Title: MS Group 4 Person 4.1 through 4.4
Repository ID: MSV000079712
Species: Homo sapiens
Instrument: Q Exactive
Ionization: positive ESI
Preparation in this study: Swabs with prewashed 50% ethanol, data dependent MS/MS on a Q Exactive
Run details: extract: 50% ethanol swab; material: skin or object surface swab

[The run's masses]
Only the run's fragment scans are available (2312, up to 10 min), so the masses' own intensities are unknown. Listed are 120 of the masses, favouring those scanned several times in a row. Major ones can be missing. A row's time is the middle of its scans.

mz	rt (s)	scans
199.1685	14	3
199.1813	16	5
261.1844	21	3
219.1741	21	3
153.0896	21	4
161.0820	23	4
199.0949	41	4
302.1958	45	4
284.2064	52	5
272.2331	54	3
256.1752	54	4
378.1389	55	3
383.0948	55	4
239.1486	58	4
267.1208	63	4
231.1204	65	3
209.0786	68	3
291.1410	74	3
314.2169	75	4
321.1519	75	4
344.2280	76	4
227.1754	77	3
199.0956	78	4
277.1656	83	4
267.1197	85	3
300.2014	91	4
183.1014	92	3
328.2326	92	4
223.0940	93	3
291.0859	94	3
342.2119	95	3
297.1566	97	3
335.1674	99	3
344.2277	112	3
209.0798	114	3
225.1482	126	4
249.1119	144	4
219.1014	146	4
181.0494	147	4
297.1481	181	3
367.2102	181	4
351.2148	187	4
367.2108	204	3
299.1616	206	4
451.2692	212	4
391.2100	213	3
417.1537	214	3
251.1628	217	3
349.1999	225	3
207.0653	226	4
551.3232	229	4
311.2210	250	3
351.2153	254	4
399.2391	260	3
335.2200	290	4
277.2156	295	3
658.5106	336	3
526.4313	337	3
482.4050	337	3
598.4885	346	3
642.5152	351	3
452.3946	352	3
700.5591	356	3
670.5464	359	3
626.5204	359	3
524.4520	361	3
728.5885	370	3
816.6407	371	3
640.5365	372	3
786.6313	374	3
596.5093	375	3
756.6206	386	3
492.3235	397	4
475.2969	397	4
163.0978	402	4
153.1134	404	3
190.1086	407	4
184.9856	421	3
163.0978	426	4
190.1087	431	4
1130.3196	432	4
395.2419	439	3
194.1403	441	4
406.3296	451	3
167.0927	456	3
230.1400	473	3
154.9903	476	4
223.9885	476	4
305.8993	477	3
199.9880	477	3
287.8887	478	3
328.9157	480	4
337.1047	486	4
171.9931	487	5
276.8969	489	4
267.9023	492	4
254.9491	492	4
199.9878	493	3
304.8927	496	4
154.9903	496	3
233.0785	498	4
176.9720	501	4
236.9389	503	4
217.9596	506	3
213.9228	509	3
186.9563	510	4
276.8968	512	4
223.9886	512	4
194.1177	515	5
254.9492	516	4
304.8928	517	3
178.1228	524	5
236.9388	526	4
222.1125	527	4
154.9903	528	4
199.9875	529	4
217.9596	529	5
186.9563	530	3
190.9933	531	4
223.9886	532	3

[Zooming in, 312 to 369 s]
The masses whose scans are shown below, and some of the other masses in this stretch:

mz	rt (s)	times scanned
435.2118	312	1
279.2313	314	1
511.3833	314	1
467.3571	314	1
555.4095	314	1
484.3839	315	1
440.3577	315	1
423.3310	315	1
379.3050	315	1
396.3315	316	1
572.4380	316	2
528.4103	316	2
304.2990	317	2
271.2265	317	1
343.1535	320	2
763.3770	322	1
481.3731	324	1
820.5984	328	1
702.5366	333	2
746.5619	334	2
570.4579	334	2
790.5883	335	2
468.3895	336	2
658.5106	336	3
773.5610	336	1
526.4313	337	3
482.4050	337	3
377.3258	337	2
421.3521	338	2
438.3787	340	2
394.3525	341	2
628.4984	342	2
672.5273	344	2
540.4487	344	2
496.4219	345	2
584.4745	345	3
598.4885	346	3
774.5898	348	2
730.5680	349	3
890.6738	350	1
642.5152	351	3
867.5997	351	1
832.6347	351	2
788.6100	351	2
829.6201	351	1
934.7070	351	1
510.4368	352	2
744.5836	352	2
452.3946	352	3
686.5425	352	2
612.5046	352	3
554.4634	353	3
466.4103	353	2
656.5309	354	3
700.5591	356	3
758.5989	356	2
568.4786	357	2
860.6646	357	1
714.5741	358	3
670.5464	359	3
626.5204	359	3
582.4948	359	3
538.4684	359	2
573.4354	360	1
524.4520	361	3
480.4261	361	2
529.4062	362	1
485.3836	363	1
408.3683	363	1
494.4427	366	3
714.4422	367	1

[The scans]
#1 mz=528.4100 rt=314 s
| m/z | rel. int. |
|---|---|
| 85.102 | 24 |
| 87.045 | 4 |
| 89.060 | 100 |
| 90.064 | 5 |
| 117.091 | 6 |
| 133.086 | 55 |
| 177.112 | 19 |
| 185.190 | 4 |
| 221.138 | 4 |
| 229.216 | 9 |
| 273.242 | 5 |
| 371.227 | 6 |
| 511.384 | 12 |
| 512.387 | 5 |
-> C26H58NO9+; most likely C26H54O9 as [M+NH4]+. No structure assigned. Estimated probability 0.94.
Peaks: 511.384 C26H55O9+ (loss of NH3) | 371.227 C16H35O9+ (loss of C10H23N) | 273.242 C16H33O3+ | 229.216 C14H29O2+ | 221.138 C10H21O5+ | 185.190 C12H25O+ | 177.112 C8H17O4+ | 117.091 C6H13O2+ | 89.060 C4H9O2+ | 87.045 C4H7O2+ | 85.102 C6H13+
Possible structures for C26H54O9 [M+NH4]+ (probability): CCCCCCCCCCOCCOCCOCCOCCOCCOCCOCCOCCO: 47% | CC(C)CCCCCCCOCCOCCOCCOCCOCCOCCOCCOCCO: 8% | CCCCCC(CCC)COCCOCCOCCOCCOCCOCCOCCOCCO: 4% | none of these: 41%

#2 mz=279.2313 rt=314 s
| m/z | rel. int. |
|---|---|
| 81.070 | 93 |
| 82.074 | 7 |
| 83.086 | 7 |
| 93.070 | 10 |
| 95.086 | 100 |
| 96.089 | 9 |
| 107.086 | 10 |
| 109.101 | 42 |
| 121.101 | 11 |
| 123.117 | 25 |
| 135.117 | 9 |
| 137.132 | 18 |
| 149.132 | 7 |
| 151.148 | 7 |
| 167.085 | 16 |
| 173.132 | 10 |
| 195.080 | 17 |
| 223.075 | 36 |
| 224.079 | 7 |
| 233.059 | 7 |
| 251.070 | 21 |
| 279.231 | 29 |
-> Ion formula C18H31O2+; adduct and structure open. Estimated probability 1.00.
Peaks: 279.231 C18H31O2+ precursor | 151.148 C11H19+ (loss of C7H12O2) | 149.132 C11H17+ (loss of C7H14O2) | 137.132 C10H17+ (loss of C8H14O2) | 135.117 C10H15+ (loss of C8H16O2) | 123.117 C9H15+ (loss of C9H16O2) | 121.101 C9H13+ (loss of C9H18O2) | 109.101 C8H13+ (loss of C10H18O2) | 107.086 C8H11+ (loss of C10H20O2) | 95.086 C7H11+ (loss of C11H20O2) | 93.070 C7H9+ (loss of C11H22O2) | 83.086 C6H11+ (loss of C12H20O2) | 81.070 C6H9+ (loss of C12H22O2)

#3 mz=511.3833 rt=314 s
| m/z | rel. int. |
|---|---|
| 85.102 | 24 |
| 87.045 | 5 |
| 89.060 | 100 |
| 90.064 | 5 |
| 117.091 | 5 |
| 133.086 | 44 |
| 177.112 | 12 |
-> Appears at about the same time as scan 1, and together they fit one molecule, C26H54O9, as [M+NH4]+ there and [M+H]+ here. Tentatively CCCCCCCCCCOCCOCCOCCOCCOCCOCCOCCOCCO or a related isomer (C26H54O9, [M+H]+). Estimated probability 0.61.
Peaks: 177.112 C8H17O4+ | 117.091 C6H13O2+ | 89.060 C4H9O2+ | 87.045 C4H7O2+ | 85.102 C6H13+

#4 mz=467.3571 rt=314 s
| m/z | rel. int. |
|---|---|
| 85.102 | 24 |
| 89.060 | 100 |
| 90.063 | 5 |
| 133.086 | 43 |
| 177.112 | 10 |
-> Ion formula C24H51O8+; adduct and structure open. Estimated probability 1.00. Class: Organooxygen compounds.
Peaks: 177.112 C8H17O4+ | 89.060 C4H9O2+ | 85.102 C6H13+

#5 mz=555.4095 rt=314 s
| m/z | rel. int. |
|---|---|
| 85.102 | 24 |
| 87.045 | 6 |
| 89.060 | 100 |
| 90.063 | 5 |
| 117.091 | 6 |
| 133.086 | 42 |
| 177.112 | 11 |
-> Ion formula C28H59O10+; adduct and structure open. Estimated probability 1.00. Class: Organooxygen compounds.
Peaks: 177.112 C8H17O4+ | 117.091 C6H13O2+ | 89.060 C4H9O2+ | 87.045 C4H7O2+ | 85.102 C6H13+

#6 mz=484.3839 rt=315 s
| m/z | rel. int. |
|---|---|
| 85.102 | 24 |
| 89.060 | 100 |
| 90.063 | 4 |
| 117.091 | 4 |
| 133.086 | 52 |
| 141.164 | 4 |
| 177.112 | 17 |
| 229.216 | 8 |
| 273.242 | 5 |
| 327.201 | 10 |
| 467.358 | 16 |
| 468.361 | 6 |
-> Tentatively CCCCCCCCCCOCCOCCOCCOCCOCCOCCOCCO or a related isomer (C24H50O8, [M+NH4]+). Estimated probability 0.66. Class: Organooxygen compounds.
Peaks: 467.358 C24H51O8+ (loss of NH3) | 327.201 C14H31O8+ (loss of C10H23N) | 229.216 C14H29O2+ | 177.112 C8H17O4+ | 141.164 C10H21+ | 117.091 C6H13O2+ | 89.060 C4H9O2+ | 85.102 C6H13+

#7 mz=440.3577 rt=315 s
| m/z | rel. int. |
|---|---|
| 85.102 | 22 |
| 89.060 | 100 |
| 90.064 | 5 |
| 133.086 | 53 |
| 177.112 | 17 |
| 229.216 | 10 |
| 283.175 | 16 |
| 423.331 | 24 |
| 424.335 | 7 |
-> C22H50NO7+; most likely C22H46O7 as [M+NH4]+. No structure assigned. Estimated probability 1.00. Class: Organooxygen compounds.
Peaks: 423.331 C22H47O7+ (loss of NH3) | 283.175 C12H27O7+ (loss of C10H23N) | 229.216 C14H29O2+ | 177.112 C8H17O4+ | 89.060 C4H9O2+ | 85.102 C6H13+
Possible structures for C22H46O7 [M+NH4]+ (probability): CCCCCCCCCCOCCOCCOCCOCCOCCOCCO: 45% | CC(C)CCCCCCCOCCOCCOCCOCCOCCOCCO: 6% | none of these: 49%

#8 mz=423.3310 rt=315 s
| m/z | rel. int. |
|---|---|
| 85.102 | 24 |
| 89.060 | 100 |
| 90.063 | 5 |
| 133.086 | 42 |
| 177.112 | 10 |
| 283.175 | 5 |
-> Appears at about the same time as scan 7, and together they fit one molecule, C22H46O7, as [M+NH4]+ there and [M+H]+ here. Tentatively CCCCCCCCCCOCCOCCOCCOCCOCCOCCO or a related isomer (C22H46O7, [M+H]+). Estimated probability 0.63.
Peaks: 283.175 C12H27O7+ (loss of C10H20) | 177.112 C8H17O4+ | 89.060 C4H9O2+ | 85.102 C6H13+

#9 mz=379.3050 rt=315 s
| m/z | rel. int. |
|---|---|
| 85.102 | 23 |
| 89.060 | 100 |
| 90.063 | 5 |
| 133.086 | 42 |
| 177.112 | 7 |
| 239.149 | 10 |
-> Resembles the [M+H]+ spectrum of Laureth-5 (CCCCCCCCCCCCOCCOCCOCCOCCOCCO, m/z 407.3367); the precursor differs by -C2H4. Ion C20H43O6+, neutral C20H42O6. Reads as C2H4 fewer (chain two carbons shorter). Treat the relationship as a lead only.
Peaks: 239.149 C10H23O6+ (loss of C10H20) | 177.112 C8H17O4+ | 89.060 C4H9O2+ | 85.102 C6H13+

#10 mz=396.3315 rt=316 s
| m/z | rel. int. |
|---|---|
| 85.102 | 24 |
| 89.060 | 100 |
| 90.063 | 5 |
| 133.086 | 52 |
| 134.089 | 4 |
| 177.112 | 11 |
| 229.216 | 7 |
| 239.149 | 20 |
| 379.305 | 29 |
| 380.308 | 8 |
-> Comes out with scan 9, and the two masses fit one molecule, C20H42O6, as [M+H]+ there and [M+NH4]+ here. Tentatively 2-[2-[2-[2-(2-decoxyethoxy)ethoxy]ethoxy]ethoxy]ethanol, CCCCCCCCCCOCCOCCOCCOCCOCCO or a related isomer (C20H42O6, [M+NH4]+). Estimated probability 0.51. Class: Organooxygen compounds.
Peaks: 379.305 C20H43O6+ (loss of NH3) | 239.149 C10H23O6+ (loss of C10H23N) | 177.112 C8H17O4+ | 89.060 C4H9O2+ | 85.102 C6H13+

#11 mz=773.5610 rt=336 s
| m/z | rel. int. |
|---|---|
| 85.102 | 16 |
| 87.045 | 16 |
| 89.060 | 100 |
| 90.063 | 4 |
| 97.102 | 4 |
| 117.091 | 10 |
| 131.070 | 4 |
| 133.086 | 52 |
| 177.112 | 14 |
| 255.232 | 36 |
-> C39H81O14+; most likely C39H80O14 as [M+H]+. No structure assigned. Estimated probability 0.77.
Peaks: 255.232 C16H31O2+ | 177.112 C8H17O4+ | 131.070 C6H11O3+ | 117.091 C6H13O2+ | 97.102 C7H13+ | 89.060 C4H9O2+ | 87.045 C4H7O2+ | 85.102 C6H13+
Possible structures for C39H80O14 [M+H]+ (probability): CCCCCCCCCCCCCOCCOCCOCCOCCOCCOCCOCCOCCOCCOCCOCCOCCOCCO: 29% | CC(C)CCCCCCCCCCOCCOCCOCCOCCOCCOCCOCCOCCOCCOCCOCCOCCOCCO: 4% | none of these: 67%

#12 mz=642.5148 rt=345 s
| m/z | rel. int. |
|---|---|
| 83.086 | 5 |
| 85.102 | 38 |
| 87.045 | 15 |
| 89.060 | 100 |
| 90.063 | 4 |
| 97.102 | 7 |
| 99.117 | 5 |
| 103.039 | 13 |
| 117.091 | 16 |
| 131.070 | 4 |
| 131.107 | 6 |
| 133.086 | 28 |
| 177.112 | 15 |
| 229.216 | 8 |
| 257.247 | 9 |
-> C33H72NO10+; most likely C33H68O10 as [M+NH4]+. No structure assigned. Estimated probability 0.98. Class: Organooxygen compounds.
Peaks: 257.247 C16H33O2+ | 229.216 C14H29O2+ | 177.112 C8H17O4+ | 131.107 C7H15O2+ | 131.070 C6H11O3+ | 117.091 C6H13O2+ | 103.039 C4H7O3+ | 99.117 C7H15+ | 97.102 C7H13+ | 89.060 C4H9O2+ | 87.045 C4H7O2+ | 85.102 C6H13+ | 83.086 C6H11+
Possible structures for C33H68O10 [M+NH4]+ (probability): CCCCCCCCCCCCOCCOCCOCCOCCOCCOCCOCCOCCOCCOC(C)C: 17% | none of these: 83%

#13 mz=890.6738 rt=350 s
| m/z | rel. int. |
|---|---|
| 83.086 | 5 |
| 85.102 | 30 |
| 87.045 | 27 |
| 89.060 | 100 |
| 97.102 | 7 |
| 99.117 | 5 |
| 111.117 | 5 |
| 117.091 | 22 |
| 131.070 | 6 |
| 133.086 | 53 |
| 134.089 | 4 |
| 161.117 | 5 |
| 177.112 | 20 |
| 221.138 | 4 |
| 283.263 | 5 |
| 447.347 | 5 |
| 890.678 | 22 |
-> Fragments with one fitting formula: 131.070 C6H11O3+, 117.091 C6H13O2+, 97.102 C7H13+, 89.060 C4H9O2+, 87.045 C4H7O2+, 85.102 C6H13+, 83.086 C6H11+. Commonly read as 89.060 (polyethylene glycol unit), though other structures fit.

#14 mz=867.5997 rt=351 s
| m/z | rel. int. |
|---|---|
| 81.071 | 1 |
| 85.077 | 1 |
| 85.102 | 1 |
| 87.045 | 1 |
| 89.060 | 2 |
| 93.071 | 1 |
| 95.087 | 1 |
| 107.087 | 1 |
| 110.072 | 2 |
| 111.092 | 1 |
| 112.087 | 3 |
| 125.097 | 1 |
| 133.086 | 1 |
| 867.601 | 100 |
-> Ion formula C43H88NaO15+; adduct and structure open. This ion alone may not settle the call.

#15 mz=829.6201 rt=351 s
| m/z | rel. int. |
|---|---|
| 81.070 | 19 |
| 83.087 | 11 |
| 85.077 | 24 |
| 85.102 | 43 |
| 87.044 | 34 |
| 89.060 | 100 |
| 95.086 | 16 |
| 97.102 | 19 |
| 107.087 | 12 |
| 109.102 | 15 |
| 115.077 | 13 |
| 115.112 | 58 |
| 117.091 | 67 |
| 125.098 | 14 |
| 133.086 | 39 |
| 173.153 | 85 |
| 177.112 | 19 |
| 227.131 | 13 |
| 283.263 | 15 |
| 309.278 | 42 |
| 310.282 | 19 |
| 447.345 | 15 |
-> Best ion formula, uncertain: C43H89O14+. This ion alone may not settle the call. Estimated probability 0.54.
Peaks: 309.278 C20H37O2+ | 283.263 C18H35O2+ | 177.112 C8H17O4+ | 173.153 C10H21O2+ | 117.091 C6H13O2+ | 115.112 C7H15O+ | 109.102 C8H13+ | 97.102 C7H13+ | 95.086 C7H11+ | 89.060 C4H9O2+ | 87.044 C4H7O2+ | 85.102 C6H13+ | 81.070 C6H9+

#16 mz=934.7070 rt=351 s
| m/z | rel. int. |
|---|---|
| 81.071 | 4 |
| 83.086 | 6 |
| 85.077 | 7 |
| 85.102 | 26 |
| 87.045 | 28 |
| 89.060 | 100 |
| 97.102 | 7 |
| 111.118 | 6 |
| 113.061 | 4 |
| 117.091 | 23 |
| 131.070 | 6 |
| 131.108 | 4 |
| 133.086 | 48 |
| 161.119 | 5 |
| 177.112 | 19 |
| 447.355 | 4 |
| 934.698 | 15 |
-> C47H100NO16+; most likely C47H96O16 as [M+NH4]+. No structure assigned. Estimated probability 0.79.
Peaks: 934.698 C47H100NO16+ precursor | 177.112 C8H17O4+ | 131.070 C6H11O3+ | 117.091 C6H13O2+ | 97.102 C7H13+ | 89.060 C4H9O2+ | 87.045 C4H7O2+ | 85.102 C6H13+ | 83.086 C6H11+

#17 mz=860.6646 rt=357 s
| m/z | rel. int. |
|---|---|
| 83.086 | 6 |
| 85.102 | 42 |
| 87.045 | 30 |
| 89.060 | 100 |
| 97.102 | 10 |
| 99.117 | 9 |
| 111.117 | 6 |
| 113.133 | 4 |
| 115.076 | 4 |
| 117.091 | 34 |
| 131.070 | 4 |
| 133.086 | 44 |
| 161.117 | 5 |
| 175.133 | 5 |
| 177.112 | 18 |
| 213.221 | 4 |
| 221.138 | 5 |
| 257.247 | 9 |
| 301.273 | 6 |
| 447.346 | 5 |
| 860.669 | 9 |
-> Tentatively CCCCCCCCCCCCCCCCCCOCCOCCOCCOCCOCCOCCOCCOCCOCCOCCOCCOCCOCCO or a related isomer (C44H90O14, [M+NH4]+). Estimated probability 0.52. Class: Organooxygen compounds.
Peaks: 860.669 C44H94NO14+ precursor | 447.346 C28H47O4+ | 301.273 C18H37O3+ | 257.247 C16H33O2+ | 221.138 C10H21O5+ | 213.221 C14H29O+ | 177.112 C8H17O4+ | 175.133 C9H19O3+ | 161.117 C8H17O3+ | 131.070 C6H11O3+ | 117.091 C6H13O2+ | 115.076 C6H11O2+ | 113.133 C8H17+ | 111.117 C8H15+ | 99.117 C7H15+ | 97.102 C7H13+ | 89.060 C4H9O2+ | 87.045 C4H7O2+ | 85.102 C6H13+ | 83.086 C6H11+

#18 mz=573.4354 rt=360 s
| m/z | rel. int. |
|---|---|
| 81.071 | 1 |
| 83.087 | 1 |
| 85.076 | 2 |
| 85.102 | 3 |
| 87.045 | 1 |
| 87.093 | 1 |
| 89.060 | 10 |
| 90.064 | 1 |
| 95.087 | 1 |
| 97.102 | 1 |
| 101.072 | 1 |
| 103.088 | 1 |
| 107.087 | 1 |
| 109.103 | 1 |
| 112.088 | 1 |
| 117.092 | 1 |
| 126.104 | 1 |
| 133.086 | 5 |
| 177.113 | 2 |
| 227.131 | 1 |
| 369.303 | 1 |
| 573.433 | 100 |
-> C30H62NaO8+; most likely C30H62O8 as [M+Na]+. No structure assigned. This ion alone may not settle the call. Estimated probability 0.80.
Peaks: 573.433 C30H62NaO8+ precursor | 85.102 C6H13+

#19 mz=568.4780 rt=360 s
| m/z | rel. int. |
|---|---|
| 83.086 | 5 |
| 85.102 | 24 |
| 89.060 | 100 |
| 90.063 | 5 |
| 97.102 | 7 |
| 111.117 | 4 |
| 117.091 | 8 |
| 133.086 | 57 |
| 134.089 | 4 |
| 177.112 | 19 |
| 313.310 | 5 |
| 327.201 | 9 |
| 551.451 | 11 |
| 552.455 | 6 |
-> Appears at about the same time as scan 18, and together they fit one molecule, C30H62O8, as [M+Na]+ there and [M+NH4]+ here. Tentatively CCCCCCCCCCCCCCCCOCCOCCOCCOCCOCCOCCOCCO or a related isomer (C30H62O8, [M+NH4]+). Estimated probability 0.52. Class: Organooxygen compounds.
Peaks: 551.451 C30H63O8+ (loss of NH3) | 327.201 C14H31O8+ | 117.091 C6H13O2+ | 111.117 C8H15+ | 97.102 C7H13+ | 85.102 C6H13+ | 83.086 C6H11+
Possible structures for C30H62O8 [M+NH4]+ (probability): CCCCCCCCCCCCCCCCOCCOCCOCCOCCOCCOCCOCCO: 40% | none of these: 60%

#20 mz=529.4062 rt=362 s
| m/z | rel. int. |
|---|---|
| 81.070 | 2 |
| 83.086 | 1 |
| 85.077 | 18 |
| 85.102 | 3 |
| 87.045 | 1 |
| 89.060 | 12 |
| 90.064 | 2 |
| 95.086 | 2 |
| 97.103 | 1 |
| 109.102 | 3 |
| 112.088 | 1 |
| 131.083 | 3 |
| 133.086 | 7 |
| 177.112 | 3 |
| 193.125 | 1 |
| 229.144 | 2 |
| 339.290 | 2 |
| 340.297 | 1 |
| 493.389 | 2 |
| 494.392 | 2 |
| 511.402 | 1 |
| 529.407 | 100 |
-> Best ion formula, uncertain: C28H58NaO7+. This ion alone may not settle the call. Estimated probability 0.69.
Peaks: 529.407 C28H58NaO7+ precursor | 229.144 C12H21O4+ | 109.102 C8H13+ | 95.086 C7H11+ | 87.045 C4H7O2+ | 85.102 C6H13+ | 83.086 C6H11+ | 81.070 C6H9+

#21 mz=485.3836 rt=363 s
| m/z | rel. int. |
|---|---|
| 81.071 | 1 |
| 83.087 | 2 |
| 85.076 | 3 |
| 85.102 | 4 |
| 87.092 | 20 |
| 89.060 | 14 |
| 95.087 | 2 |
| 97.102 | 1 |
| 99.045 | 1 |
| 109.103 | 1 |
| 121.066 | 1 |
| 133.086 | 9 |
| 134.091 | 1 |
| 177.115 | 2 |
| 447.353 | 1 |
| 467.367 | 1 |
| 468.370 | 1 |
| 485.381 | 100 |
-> Fragments with one fitting formula: 89.060 C4H9O2+, 87.092 C4H11N2+, 85.102 C6H13+, 85.076 C4H9N2+. Commonly read as 89.060 (polyethylene glycol unit), though other structures fit.

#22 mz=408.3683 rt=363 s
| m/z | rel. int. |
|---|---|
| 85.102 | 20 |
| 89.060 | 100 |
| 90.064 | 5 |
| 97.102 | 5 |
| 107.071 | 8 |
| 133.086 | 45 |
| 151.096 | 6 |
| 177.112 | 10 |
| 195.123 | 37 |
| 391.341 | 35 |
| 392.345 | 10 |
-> Tentatively 2-[2-[2-(2-tetradecoxyethoxy)ethoxy]ethoxy]ethanol, CCCCCCCCCCCCCCOCCOCCOCCOCCO or a related isomer (C22H46O5, [M+NH4]+). Estimated probability 0.69.
Peaks: 391.341 C22H47O5+ (loss of NH3) | 195.123 C8H19O5+ | 151.096 C6H15O4+ | 107.071 C4H11O3+ | 97.102 C7H13+ | 85.102 C6H13+

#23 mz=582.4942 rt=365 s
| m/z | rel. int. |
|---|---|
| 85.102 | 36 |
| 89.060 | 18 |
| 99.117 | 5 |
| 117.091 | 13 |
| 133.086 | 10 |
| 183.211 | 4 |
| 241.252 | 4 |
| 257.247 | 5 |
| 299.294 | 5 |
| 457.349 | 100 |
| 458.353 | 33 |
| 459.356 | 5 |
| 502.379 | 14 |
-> Best ion formula, uncertain: C31H68NO8+. A better scan would help confirm this. Some main peaks are unassigned, so the spectrum may be mixed.

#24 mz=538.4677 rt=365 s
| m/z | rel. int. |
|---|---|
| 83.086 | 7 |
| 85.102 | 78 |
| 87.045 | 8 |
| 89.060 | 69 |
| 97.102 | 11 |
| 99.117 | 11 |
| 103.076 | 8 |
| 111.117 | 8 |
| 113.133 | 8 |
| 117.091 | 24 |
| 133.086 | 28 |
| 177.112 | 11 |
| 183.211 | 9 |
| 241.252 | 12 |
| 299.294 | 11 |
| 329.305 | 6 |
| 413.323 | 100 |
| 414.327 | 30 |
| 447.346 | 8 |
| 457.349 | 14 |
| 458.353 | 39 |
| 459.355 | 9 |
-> C29H64NO7+; most likely C29H60O7 as [M+NH4]+. No structure assigned. Estimated probability 0.79. Class: Organooxygen compounds.
Peaks: 241.252 C16H33O+ | 183.211 C13H27+ | 117.091 C6H13O2+ | 113.133 C8H17+ | 111.117 C8H15+ | 103.076 C5H11O2+ | 99.117 C7H15+ | 97.102 C7H13+ | 87.045 C4H7O2+ | 85.102 C6H13+ | 83.086 C6H11+

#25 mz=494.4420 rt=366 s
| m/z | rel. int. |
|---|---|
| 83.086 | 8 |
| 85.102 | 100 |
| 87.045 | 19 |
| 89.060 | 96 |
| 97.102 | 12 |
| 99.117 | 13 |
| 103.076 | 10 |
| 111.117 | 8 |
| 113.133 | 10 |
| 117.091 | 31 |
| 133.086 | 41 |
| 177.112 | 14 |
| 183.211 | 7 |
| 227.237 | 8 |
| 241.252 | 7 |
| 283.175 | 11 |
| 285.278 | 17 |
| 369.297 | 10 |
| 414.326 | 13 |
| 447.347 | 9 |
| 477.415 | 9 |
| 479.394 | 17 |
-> C27H60NO6+; most likely C27H56O6 as [M+NH4]+. No structure assigned. Estimated probability 0.89.
Peaks: 477.415 C27H57O6+ (loss of NH3) | 241.252 C16H33O+ | 227.237 C15H31O+ | 183.211 C13H27+ | 117.091 C6H13O2+ | 113.133 C8H17+ | 111.117 C8H15+ | 103.076 C5H11O2+ | 99.117 C7H15+ | 97.102 C7H13+ | 87.045 C4H7O2+ | 85.102 C6H13+ | 83.086 C6H11+
Possible structures for C27H56O6 [M+NH4]+ (probability): CCCCCCCCCCCCCCOCC(C)OCC(C)OCC(C)OCCOCCO: 24% | CCCCCCCCCCCCCCOCCOCCOCC(C)OCCOCCOCC (in silico): 4% | none of these: 72%

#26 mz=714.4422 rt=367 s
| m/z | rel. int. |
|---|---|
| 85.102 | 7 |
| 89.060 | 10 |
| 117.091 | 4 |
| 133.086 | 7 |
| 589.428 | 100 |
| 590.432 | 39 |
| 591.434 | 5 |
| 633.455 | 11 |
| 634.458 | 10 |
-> Fragments with one fitting formula: 89.060 C4H9O2+, 85.102 C6H13+.

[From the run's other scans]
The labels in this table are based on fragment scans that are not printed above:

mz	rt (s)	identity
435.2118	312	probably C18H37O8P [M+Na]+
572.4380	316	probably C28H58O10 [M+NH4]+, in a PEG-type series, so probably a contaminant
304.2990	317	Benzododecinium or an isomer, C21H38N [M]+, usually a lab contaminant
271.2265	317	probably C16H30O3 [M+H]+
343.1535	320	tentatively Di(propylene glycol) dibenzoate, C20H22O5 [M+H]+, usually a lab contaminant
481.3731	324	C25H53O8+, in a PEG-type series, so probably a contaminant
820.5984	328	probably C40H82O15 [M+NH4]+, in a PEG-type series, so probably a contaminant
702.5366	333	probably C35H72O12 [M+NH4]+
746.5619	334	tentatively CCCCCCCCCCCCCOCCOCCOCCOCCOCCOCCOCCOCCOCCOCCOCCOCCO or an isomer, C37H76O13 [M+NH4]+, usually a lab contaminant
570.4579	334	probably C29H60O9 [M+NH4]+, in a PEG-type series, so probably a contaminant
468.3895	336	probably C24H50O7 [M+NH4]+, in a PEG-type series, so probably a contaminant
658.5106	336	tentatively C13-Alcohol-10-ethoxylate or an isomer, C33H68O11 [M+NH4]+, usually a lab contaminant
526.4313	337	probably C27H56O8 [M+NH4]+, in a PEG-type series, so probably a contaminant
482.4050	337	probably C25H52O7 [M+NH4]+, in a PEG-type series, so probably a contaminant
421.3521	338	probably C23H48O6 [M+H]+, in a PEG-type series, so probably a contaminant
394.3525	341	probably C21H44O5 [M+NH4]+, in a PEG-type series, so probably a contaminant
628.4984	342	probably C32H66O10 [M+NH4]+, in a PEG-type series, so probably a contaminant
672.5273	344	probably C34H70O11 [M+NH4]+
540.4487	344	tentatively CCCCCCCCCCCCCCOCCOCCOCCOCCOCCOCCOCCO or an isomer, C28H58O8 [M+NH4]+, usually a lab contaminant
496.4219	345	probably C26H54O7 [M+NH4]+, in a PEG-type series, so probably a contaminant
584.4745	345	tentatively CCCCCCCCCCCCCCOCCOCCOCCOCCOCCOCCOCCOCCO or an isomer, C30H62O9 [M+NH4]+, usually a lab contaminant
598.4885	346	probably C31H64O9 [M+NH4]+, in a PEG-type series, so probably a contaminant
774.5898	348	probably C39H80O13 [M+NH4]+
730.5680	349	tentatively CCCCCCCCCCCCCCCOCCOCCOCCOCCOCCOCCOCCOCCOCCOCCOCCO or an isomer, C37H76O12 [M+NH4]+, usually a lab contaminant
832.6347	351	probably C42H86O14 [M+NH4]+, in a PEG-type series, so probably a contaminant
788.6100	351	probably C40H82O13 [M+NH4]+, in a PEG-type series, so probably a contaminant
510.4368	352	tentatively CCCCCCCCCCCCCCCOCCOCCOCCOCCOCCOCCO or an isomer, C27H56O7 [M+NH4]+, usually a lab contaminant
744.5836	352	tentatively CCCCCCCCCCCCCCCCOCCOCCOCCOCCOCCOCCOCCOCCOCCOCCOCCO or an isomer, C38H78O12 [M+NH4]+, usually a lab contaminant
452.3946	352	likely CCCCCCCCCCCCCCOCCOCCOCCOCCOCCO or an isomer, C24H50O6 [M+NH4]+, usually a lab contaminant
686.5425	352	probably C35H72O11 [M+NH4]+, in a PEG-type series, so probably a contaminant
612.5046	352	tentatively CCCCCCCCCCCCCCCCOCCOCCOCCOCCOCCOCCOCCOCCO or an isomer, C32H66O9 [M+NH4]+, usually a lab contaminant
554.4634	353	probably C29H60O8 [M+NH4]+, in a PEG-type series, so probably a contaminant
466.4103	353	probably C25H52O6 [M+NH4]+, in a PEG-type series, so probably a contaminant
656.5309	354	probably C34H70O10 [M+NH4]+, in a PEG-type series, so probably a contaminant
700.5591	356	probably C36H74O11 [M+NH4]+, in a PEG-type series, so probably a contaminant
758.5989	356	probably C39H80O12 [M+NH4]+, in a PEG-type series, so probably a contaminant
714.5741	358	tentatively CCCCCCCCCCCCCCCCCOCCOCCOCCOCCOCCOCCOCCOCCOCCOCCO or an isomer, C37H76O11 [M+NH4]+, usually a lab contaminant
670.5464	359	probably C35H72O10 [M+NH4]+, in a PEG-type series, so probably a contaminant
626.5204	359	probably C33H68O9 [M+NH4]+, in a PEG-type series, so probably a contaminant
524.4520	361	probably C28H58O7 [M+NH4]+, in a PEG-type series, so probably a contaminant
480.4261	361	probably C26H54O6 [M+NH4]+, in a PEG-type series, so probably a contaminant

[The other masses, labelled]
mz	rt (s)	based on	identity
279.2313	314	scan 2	C18H31O2+
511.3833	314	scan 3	tentatively CCCCCCCCCCOCCOCCOCCOCCOCCOCCOCCOCCO or an isomer, C26H54O9 [M+H]+, usually a lab contaminant
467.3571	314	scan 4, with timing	probably [M+H]+ of the molecule that gives 484.3839 (tentatively CCCCCCCCCCOCCOCCOCCOCCOCCOCCOCCO or an isomer), usually a lab contaminant
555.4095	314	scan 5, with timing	probably [M+H]+ of the molecule that gives 572.4380 (C28H58O10), in a PEG-type series, so probably a contaminant
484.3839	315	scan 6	tentatively CCCCCCCCCCOCCOCCOCCOCCOCCOCCOCCO or an isomer, C24H50O8 [M+NH4]+, usually a lab contaminant
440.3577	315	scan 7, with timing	probably [M+NH4]+ of the molecule that gives 423.3310 (tentatively CCCCCCCCCCOCCOCCOCCOCCOCCOCCO or an isomer), usually a lab contaminant
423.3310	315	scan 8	tentatively CCCCCCCCCCOCCOCCOCCOCCOCCOCCO or an isomer, C22H46O7 [M+H]+, usually a lab contaminant
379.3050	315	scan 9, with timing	probably [M+H]+ of the molecule that gives 396.3315 (C20H42O6), usually a lab contaminant
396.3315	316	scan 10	tentatively 2-[2-[2-[2-(2-decoxyethoxy)ethoxy]ethoxy]ethoxy]ethanol or an isomer, C20H42O6 [M+NH4]+, usually a lab contaminant
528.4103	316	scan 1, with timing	probably [M+NH4]+ of the molecule that gives 511.3833 (tentatively CCCCCCCCCCOCCOCCOCCOCCOCCOCCOCCOCCO or an isomer), usually a lab contaminant
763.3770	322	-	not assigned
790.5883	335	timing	probably [M+NH4]+ of the molecule that gives 773.5610 (C39H80O14)
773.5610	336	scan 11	probably C39H80O14 [M+H]+
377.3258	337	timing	probably [M+H]+ of the molecule that gives 394.3525 (C21H44O5), in a PEG-type series, so probably a contaminant
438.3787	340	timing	probably [M+NH4]+ of the molecule that gives 421.3521 (C23H48O6), in a PEG-type series, so probably a contaminant
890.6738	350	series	probably a PEG-type polymer or detergent, one of a series 44.026 Da apart in neutral mass
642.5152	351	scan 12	probably C33H68O10 [M+NH4]+, in a PEG-type series, so probably a contaminant
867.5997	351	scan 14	probably C43H88NaO15+
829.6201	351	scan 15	tentatively C43H89O14+
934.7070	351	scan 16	probably C47H96O16 [M+NH4]+
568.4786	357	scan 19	tentatively CCCCCCCCCCCCCCCCOCCOCCOCCOCCOCCOCCOCCO or an isomer, C30H62O8 [M+NH4]+, usually a lab contaminant
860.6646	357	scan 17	tentatively CCCCCCCCCCCCCCCCCCOCCOCCOCCOCCOCCOCCOCCOCCOCCOCCOCCOCCOCCO or an isomer, C44H90O14 [M+NH4]+, usually a lab contaminant
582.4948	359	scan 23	tentatively C31H68NO8+ (the spectrum may be mixed), in a PEG-type series, so probably a contaminant
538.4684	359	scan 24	probably C29H60O7 [M+NH4]+, in a PEG-type series, so probably a contaminant
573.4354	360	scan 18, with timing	probably [M+Na]+ of the molecule that gives 568.4786 (tentatively CCCCCCCCCCCCCCCCOCCOCCOCCOCCOCCOCCOCCO or an isomer), usually a lab contaminant
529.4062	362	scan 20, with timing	probably [M+Na]+ of the molecule that gives 524.4520 (C28H58O7), in a PEG-type series, so probably a contaminant
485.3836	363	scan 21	not assigned
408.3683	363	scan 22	tentatively 2-[2-[2-(2-tetradecoxyethoxy)ethoxy]ethoxy]ethanol or an isomer, C22H46O5 [M+NH4]+, usually a lab contaminant
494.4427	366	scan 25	probably C27H56O6 [M+NH4]+, in a PEG-type series, so probably a contaminant
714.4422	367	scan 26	not assigned

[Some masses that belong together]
- At 314 s, 2 masses probably come from one molecule, tentatively CCCCCCCCCCOCCOCCOCCOCCOCCOCCOCCOCCO or an isomer (C26H54O9), usually a lab contaminant: 511.3833 [M+H]+ and 528.4103 [M+NH4]+.
- At 315 s, 2 masses probably come from one molecule, tentatively CCCCCCCCCCOCCOCCOCCOCCOCCOCCOCCO or an isomer (C24H50O8), usually a lab contaminant: 484.3839 [M+NH4]+ and 467.3571 [M+H]+.
- At 315 s, 2 masses probably come from one molecule, tentatively CCCCCCCCCCOCCOCCOCCOCCOCCOCCO or an isomer (C22H46O7), usually a lab contaminant: 423.3310 [M+H]+ and 440.3577 [M+NH4]+.
- At 316 s, 2 masses probably come from one molecule, tentatively 2-[2-[2-[2-(2-decoxyethoxy)ethoxy]ethoxy]ethoxy]ethanol or an isomer (C20H42O6), usually a lab contaminant: 396.3315 [M+NH4]+ and 379.3050 [M+H]+.
- At 316 s, 2 masses probably come from one molecule, C28H58O10, in a PEG-type series, so probably a contaminant: 572.4380 [M+NH4]+ and 555.4095 [M+H]+.
- At 336 s, 2 masses probably come from one molecule, C39H80O14: 773.5610 [M+H]+ and 790.5883 [M+NH4]+.
- At 338 s, 2 masses probably come from one molecule, C23H48O6, in a PEG-type series, so probably a contaminant: 421.3521 [M+H]+ and 438.3787 [M+NH4]+.
- At 341 s, 2 masses probably come from one molecule, C21H44O5, in a PEG-type series, so probably a contaminant: 394.3525 [M+NH4]+ and 377.3258 [M+H]+.
- At 357 s, 2 masses probably come from one molecule, tentatively CCCCCCCCCCCCCCCCOCCOCCOCCOCCOCCOCCOCCO or an isomer (C30H62O8), usually a lab contaminant: 568.4786 [M+NH4]+ and 573.4354 [M+Na]+.
- At 361 s, 2 masses probably come from one molecule, C28H58O7, in a PEG-type series, so probably a contaminant: 524.4520 [M+NH4]+ and 529.4062 [M+Na]+.